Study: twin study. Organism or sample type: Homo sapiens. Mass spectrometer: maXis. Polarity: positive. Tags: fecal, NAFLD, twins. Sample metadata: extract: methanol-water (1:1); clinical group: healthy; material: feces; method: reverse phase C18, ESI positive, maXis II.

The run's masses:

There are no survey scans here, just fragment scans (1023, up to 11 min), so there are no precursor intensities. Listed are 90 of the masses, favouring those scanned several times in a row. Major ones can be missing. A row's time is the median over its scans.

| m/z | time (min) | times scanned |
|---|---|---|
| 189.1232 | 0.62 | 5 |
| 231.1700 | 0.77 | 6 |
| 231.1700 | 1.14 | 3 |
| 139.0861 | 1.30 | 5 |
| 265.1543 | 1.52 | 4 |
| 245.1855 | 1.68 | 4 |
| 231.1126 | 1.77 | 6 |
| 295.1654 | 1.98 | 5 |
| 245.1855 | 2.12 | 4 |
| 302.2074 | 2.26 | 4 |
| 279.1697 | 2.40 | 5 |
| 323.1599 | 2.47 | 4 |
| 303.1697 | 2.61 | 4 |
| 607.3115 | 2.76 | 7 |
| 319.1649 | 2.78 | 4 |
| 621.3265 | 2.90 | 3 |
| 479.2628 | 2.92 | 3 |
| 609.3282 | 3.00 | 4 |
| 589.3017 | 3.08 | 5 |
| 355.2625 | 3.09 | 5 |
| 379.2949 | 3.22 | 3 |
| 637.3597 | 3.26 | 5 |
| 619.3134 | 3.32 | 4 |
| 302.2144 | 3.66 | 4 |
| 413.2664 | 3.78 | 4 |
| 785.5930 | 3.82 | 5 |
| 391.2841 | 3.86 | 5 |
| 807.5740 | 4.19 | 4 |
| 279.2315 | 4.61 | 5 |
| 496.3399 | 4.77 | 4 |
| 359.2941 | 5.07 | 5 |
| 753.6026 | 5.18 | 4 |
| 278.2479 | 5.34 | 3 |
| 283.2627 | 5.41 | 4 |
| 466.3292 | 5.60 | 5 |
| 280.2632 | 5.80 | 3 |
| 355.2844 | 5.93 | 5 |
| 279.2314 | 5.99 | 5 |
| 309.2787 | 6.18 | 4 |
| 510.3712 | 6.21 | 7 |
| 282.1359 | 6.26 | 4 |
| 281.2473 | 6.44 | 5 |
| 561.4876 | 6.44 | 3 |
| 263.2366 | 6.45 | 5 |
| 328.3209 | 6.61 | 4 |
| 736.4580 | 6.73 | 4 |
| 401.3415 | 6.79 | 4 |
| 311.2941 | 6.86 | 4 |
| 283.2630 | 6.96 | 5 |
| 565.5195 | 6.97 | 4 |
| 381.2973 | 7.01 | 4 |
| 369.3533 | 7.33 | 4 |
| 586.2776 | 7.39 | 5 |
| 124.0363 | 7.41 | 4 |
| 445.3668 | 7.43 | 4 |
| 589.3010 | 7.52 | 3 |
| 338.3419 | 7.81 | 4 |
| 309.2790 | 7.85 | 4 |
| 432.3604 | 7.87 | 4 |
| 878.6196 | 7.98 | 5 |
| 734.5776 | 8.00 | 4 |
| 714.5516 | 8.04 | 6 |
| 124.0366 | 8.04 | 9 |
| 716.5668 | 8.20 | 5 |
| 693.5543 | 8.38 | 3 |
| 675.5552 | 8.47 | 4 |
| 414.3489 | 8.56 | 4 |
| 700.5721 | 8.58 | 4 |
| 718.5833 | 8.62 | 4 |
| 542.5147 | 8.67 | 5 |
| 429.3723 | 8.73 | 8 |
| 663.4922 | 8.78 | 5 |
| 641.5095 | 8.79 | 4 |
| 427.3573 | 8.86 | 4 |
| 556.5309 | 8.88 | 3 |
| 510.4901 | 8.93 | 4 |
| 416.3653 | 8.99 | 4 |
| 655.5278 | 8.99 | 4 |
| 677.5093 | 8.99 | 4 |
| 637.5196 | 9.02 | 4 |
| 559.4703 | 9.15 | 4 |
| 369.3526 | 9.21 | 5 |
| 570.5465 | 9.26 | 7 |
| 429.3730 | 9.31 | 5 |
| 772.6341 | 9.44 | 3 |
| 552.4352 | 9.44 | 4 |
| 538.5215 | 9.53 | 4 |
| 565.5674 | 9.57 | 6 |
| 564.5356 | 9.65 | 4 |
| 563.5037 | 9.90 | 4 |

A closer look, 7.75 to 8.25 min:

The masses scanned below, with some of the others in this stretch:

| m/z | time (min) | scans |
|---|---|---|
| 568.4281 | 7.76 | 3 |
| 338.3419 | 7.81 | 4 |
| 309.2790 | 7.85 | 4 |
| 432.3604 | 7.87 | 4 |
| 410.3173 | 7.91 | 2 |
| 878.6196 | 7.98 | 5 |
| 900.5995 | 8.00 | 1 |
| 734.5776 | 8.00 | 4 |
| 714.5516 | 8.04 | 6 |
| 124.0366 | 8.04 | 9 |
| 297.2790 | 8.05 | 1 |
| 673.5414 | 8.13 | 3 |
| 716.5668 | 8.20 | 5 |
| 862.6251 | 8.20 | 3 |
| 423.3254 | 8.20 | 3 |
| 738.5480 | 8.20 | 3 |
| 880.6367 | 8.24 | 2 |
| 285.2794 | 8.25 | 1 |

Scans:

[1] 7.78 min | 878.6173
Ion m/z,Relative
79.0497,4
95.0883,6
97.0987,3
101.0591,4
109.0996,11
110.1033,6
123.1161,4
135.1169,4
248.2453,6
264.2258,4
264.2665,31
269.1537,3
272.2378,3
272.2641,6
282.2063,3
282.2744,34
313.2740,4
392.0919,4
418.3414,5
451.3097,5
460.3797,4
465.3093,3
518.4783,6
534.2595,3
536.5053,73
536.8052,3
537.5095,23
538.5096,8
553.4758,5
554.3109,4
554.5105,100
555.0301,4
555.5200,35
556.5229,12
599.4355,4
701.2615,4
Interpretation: A weak lead: Hex2Cer 34:1;O3, C46H87NO14, [M+H]+. Confidence 0.70.
Peak assignments:
- m/z 554.5105 C34H68NO4+
- m/z 536.5053 C34H66NO3+
- m/z 518.4783 C30H64NO5+
- m/z 460.3797 C29H50NO3+
- m/z 313.2740 C19H37O3+
- m/z 123.1161 C9H15+
- m/z 101.0591 C5H9O2+

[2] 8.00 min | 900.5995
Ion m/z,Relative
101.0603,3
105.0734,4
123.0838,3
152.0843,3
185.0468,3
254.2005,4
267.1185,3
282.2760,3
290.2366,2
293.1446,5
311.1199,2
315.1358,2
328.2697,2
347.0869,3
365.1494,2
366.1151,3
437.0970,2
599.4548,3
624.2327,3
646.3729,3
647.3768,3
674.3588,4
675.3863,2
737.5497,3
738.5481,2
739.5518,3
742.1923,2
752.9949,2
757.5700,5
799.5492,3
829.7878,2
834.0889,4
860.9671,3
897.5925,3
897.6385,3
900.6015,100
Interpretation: This mass peaks at the same time as that of scan 1, and together they fit one molecule, C46H87NO14, as [M+H]+ there and [M+Na]+ here. The ion is then C46H87NNaO14+.

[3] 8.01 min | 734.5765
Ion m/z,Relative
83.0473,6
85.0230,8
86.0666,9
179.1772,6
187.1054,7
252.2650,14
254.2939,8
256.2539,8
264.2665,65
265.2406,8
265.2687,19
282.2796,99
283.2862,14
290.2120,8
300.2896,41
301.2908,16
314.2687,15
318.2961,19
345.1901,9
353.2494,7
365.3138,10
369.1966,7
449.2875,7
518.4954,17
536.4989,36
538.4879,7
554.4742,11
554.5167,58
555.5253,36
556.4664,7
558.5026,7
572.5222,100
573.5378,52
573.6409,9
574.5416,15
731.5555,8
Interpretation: Likely formula C40H79NO10 ([M+H]+, ion C40H80NO10+).

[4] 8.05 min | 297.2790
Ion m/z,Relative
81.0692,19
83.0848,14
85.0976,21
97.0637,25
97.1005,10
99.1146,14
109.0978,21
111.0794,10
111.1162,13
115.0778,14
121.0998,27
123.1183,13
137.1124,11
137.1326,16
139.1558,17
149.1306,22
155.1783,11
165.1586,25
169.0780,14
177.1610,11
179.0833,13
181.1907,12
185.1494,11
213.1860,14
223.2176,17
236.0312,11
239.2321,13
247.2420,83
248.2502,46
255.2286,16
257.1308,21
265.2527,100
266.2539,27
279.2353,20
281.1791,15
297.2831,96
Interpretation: Losses from the precursor: CH4O to 265.2527. Low-mass fragments fit 155.1783 C11H23+, 137.1326 C10H17+, 111.1162 C8H15+, 97.1005 C7H13+, 83.0848 C6H11+, 81.0692 C6H9+. Candidate ion formulas, none certain: C19H37O2+ 0.43. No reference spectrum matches.

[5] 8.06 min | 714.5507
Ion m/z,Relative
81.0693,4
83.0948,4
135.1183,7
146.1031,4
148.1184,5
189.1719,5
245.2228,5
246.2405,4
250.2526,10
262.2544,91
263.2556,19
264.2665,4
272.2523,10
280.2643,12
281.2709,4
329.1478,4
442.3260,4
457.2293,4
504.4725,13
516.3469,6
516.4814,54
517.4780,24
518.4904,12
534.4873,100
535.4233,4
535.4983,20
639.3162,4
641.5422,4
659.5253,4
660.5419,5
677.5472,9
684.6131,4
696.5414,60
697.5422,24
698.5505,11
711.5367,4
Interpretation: Ion formula C40H76NO9+; adduct and structure open. This scan alone may not settle the call.

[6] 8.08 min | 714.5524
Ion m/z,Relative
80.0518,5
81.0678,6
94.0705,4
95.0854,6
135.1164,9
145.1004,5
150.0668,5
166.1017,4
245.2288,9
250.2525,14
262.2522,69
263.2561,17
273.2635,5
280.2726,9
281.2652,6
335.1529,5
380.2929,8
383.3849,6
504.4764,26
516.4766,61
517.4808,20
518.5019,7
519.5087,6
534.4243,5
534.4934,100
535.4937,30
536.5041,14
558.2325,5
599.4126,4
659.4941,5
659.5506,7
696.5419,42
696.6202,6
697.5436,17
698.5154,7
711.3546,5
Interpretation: Ion formula C40H76NO9+; adduct and structure open. Confidence 1.00. Class: Sphingolipids.
Peak assignments:
- m/z 698.5154 C39H72NO9+
- m/z 696.5419 C40H74NO8+
- m/z 599.4126 C33H59O9+
- m/z 536.5041 C34H66NO3+
- m/z 516.4766 C34H62NO2+
- m/z 504.4764 C33H62NO2+
- m/z 380.2929 C26H38NO+
- m/z 262.2522 C18H32N+
- m/z 250.2525 C17H32N+
- m/z 145.1004 C11H13+
- m/z 135.1164 C10H15+
- m/z 95.0854 C7H11+

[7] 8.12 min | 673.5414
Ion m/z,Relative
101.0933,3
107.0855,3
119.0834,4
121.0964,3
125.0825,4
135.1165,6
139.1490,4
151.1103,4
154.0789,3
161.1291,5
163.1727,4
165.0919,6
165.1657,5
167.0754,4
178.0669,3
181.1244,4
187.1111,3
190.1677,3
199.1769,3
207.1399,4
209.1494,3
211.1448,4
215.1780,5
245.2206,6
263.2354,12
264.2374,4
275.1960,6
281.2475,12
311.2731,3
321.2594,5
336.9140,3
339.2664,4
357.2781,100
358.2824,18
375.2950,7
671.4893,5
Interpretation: Tentative composition C42H73O6+. Confidence 0.83.
Peak assignments:
- m/z 357.2781 C24H37O2+
- m/z 339.2664 C24H35O+
- m/z 281.2475 C18H33O2+
- m/z 263.2354 C18H31O+
- m/z 215.1780 C16H23+
- m/z 135.1165 C10H15+

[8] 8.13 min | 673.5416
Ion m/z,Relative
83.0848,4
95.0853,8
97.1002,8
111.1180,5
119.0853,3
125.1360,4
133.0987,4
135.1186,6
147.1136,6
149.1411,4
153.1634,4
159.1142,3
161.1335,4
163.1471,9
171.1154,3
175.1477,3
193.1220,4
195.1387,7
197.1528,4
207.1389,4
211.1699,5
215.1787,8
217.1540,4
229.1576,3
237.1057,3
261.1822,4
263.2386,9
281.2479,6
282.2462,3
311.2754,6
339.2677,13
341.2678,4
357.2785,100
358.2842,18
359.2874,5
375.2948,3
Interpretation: Likely CCCCCCCCC=CCCCCCCCC(=O)OC1CCC2(C)C(C1)CC(O)C1C2CC(O)C2(C)C(C(C)CCC(=O)O)CCC12 or a close isomer (C42H72O6, [M+H]+). Confidence 0.74. Class: Steroids and steroid derivatives.
Peak assignments:
- m/z 357.2785 C24H37O2+
- m/z 341.2678 C20H37O4+
- m/z 339.2677 C24H35O+
- m/z 281.2479 C18H33O2+
- m/z 215.1787 C16H23+
- m/z 211.1699 C13H23O2+
- m/z 195.1387 C12H19O2+
- m/z 163.1471 C12H19+
- m/z 97.1002 C7H13+
- m/z 95.0853 C7H11+

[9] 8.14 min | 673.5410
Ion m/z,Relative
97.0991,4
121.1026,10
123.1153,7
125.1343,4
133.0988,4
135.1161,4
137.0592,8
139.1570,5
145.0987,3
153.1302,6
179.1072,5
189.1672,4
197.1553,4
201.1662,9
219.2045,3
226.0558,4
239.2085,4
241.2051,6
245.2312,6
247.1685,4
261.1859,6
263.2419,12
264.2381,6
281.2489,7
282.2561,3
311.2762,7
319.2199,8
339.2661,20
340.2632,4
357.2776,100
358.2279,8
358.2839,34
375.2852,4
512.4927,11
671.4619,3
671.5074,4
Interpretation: Likely CCCCCCCCC=CCCCCCCCC(=O)OC1CCC2(C)C(C1)CC(O)C1C2CC(O)C2(C)C(C(C)CCC(=O)O)CCC12 or a close isomer (C42H72O6, [M+H]+). Confidence 0.74. Class: Steroids and steroid derivatives.
Peak assignments:
- m/z 512.4927 C36H64O+•
- m/z 357.2776 C24H37O2+
- m/z 339.2661 C24H35O+
- m/z 261.1859 C17H25O2+
- m/z 247.1685 C16H23O2+
- m/z 179.1072 C11H15O2+
- m/z 137.0592 C8H9O2+
- m/z 135.1161 C10H15+

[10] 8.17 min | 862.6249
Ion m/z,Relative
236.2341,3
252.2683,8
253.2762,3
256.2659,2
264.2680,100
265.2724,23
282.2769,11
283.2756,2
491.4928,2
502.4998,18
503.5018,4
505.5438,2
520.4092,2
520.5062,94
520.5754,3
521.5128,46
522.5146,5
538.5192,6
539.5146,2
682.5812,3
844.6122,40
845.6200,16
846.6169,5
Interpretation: C46H87NO13, seen as [M+H]+: Hex2Cer 18:1;O2/16:0. (dihexosylceramide).
Peak assignments:
- m/z 845.6200 C46H87NO12+•
- m/z 844.6122 C46H86NO12+
- m/z 538.5192 C34H68NO3+
- m/z 520.5062 C34H66NO2+
- m/z 502.4998 C34H64NO+
- m/z 264.2680 C18H34N+
- m/z 252.2683 C17H34N+

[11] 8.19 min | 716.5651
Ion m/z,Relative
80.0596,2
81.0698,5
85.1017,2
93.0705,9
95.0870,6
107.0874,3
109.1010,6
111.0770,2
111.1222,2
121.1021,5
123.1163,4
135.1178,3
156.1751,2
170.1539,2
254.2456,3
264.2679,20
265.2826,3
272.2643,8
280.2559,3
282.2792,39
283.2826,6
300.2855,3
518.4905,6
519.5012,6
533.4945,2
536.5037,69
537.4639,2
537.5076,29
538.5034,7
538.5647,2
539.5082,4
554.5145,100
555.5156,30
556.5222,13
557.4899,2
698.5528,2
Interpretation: Lipid HexCer 34:0;O4 (C40H79NO10, [M+H-H2O]+); chains and positions are not fixed. Confidence 0.93.
Peak assignments:
- m/z 556.5222 C38H68O2+•
- m/z 554.5145 C34H68NO4+
- m/z 536.5037 C34H66NO3+
- m/z 518.4905 C34H64NO2+
- m/z 282.2792 C18H36NO+
- m/z 264.2679 C18H34N+
- m/z 109.1010 C8H13+
- m/z 93.0705 C7H9+
- m/z 81.0698 C6H9+

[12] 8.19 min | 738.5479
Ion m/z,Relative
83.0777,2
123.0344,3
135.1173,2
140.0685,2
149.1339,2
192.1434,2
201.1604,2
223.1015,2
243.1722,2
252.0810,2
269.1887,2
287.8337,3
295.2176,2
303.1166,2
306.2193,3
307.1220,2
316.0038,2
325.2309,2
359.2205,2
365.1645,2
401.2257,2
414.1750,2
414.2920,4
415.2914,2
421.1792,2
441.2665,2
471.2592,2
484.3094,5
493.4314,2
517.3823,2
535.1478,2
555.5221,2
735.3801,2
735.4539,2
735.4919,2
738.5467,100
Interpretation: Ion formula C40H77NNaO9+; adduct and structure open. This ion alone may not settle the call.

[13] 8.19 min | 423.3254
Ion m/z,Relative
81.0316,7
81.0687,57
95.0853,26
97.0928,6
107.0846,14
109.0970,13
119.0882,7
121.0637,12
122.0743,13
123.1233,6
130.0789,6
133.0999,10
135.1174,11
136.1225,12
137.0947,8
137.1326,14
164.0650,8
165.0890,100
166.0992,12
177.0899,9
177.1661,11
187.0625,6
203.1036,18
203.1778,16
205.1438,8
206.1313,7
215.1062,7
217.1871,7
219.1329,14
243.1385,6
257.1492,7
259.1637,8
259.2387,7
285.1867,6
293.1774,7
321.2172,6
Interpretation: Ion formula C29H43O2+; adduct and structure open. Much of the strong signal is not assigned to this ion.

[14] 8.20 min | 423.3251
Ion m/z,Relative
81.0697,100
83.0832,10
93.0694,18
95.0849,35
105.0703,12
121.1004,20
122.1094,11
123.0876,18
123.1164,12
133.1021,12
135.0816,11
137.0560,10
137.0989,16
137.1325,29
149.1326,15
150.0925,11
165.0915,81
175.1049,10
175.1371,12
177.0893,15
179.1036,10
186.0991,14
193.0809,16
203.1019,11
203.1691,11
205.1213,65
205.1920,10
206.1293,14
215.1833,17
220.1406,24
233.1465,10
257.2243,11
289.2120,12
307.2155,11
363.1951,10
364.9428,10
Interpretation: Ion formula C29H43O2+; adduct and structure open. Confidence 0.96. Class: Prenol lipids.
Peak assignments:
- m/z 206.1293 C13H18O2+•
- m/z 205.1213 C13H17O2+
- m/z 165.0915 C10H13O2+
- m/z 149.1326 C11H17+
- m/z 137.1325 C10H17+
- m/z 123.1164 C9H15+
- m/z 121.1004 C9H13+
- m/z 105.0703 C8H9+
- m/z 95.0849 C7H11+
- m/z 93.0694 C7H9+
- m/z 81.0697 C6H9+
Structure candidates, most likely first:
- Vatiquinone, CC(C)=CCCC(C)=CCCC(C)=CCCC(C)(O)CCC1=C(C)C(=O)C(C)=C(C)C1=O as [M+H-H2O]+, p=46%
- CC(C)=CCCC(C)=CC=CC(C)=CCCC1(C)CCc2c(C)c(O)c(C)c(C)c2O1 as [M+H]+, p=13%
- none of these, p=41%

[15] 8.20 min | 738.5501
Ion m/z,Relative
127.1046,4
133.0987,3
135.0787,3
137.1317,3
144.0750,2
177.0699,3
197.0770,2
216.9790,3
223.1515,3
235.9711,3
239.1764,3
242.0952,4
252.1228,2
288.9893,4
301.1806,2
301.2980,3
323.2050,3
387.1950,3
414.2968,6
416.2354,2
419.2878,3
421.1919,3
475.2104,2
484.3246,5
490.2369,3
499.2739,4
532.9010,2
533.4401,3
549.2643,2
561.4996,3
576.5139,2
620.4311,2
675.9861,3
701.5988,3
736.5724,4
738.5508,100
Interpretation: Ion formula C40H77NNaO9+; adduct and structure open. This ion alone may not settle the call.

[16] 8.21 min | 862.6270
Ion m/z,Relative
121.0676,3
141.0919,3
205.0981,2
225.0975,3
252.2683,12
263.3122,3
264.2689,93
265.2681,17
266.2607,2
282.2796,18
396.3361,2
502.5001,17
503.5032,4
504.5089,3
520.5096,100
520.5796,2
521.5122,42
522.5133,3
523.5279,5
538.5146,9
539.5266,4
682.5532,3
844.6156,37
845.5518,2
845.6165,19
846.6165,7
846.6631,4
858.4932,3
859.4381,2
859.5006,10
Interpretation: A weak lead: Hex2Cer 34:1;O2, C46H87NO13, [M+H]+. Confidence 0.60.
Peak assignments:
- m/z 845.6165 C46H87NO12+•
- m/z 844.6156 C46H86NO12+
- m/z 520.5096 C34H66NO2+
- m/z 502.5001 C34H64NO+
- m/z 282.2796 C18H36NO+
- m/z 264.2689 C18H34N+
- m/z 252.2683 C17H34N+

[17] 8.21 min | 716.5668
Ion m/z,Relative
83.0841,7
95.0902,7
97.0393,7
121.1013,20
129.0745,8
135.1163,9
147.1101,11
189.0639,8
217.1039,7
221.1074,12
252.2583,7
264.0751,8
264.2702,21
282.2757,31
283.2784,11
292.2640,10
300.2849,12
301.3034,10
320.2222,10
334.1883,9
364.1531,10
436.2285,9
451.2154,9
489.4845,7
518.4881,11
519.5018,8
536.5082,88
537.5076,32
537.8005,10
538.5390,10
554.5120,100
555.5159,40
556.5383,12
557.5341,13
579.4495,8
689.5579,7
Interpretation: Likely formula C40H77NO9 ([M+H]+, ion C40H78NO9+).

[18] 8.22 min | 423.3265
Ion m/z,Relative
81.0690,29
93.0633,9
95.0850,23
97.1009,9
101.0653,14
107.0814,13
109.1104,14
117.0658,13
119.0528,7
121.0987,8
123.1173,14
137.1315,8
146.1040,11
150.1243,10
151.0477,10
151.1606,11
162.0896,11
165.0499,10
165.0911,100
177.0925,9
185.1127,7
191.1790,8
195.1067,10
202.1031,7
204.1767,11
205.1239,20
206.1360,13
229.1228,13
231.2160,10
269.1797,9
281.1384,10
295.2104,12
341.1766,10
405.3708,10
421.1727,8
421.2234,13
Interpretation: Tentative composition C29H43O2+. Confidence 0.84. Class: Prenol lipids.
Peak assignments:
- m/z 229.1228 C15H17O2+
- m/z 191.1790 C14H23+
- m/z 165.0911 C10H13O2+
- m/z 137.1315 C10H17+
- m/z 123.1173 C9H15+
- m/z 97.1009 C7H13+
- m/z 95.0850 C7H11+
- m/z 81.0690 C6H9+
Structure candidates, most likely first:
- Vatiquinone, CC(C)=CCCC(C)=CCCC(C)=CCCC(C)(O)CCC1=C(C)C(=O)C(C)=C(C)C1=O as [M+H-H2O]+, p=25%
- CC(C)=CCCC(C)=CC=CC(C)=CCCC1(C)CCc2c(C)c(O)c(C)c(C)c2O1 as [M+H]+, p=8%
- 13'-hydroxy-alpha-tocotrienol, CC(=CCCC(C)=CCCC(C)=CCCC1(C)CCc2c(C)c(O)c(C)c(C)c2O1)CO as [M+H-H2O]+, p=3%
- none of these, p=64%

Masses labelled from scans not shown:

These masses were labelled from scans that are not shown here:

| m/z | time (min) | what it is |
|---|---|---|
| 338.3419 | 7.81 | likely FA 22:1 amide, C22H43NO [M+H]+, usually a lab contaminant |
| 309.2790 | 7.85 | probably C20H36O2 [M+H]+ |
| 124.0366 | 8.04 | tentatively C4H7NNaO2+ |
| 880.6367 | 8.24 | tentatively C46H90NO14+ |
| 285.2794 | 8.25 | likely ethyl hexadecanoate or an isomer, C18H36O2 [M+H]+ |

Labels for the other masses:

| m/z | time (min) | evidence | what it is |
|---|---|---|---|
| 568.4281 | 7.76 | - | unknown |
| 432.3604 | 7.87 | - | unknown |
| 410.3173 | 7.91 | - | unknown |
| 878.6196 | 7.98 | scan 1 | tentatively Hex2Cer 34:1;O3, C46H87NO14 [M+H]+ |
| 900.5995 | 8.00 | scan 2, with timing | probably [M+Na]+ of the molecule that gives 878.6196 (tentatively Hex2Cer 34:1;O3) |
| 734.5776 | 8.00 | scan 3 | probably C40H79NO10 [M+H]+ |
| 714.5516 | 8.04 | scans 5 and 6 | probably C40H76NO9+ |
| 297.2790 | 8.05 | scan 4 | unknown |
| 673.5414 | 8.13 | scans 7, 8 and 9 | likely CCCCCCCCC=CCCCCCCCC(=O)OC1CCC2(C)C(C1)CC(O)C1C2CC(O)C2(C)C(C(C)CCC(=O)O)CCC12 or an isomer, C42H72O6 [M+H]+ |
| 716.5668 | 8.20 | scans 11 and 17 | HexCer 34:0;O4, C40H79NO10 [M+H-H2O]+ |
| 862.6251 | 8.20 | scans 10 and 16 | putatively Hex2Cer 18:1;O2/16:0, C46H87NO13 [M+H]+ |
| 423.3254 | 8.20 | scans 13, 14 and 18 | probably C29H43O2+ (the spectrum may be mixed) |
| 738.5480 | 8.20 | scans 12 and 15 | probably C40H77NNaO9+ |

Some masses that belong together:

- At 7.98 min, 2 masses probably come from one molecule, tentatively Hex2Cer 34:1;O3 (C46H87NO14): 878.6196 [M+H]+ and 900.5995 [M+Na]+.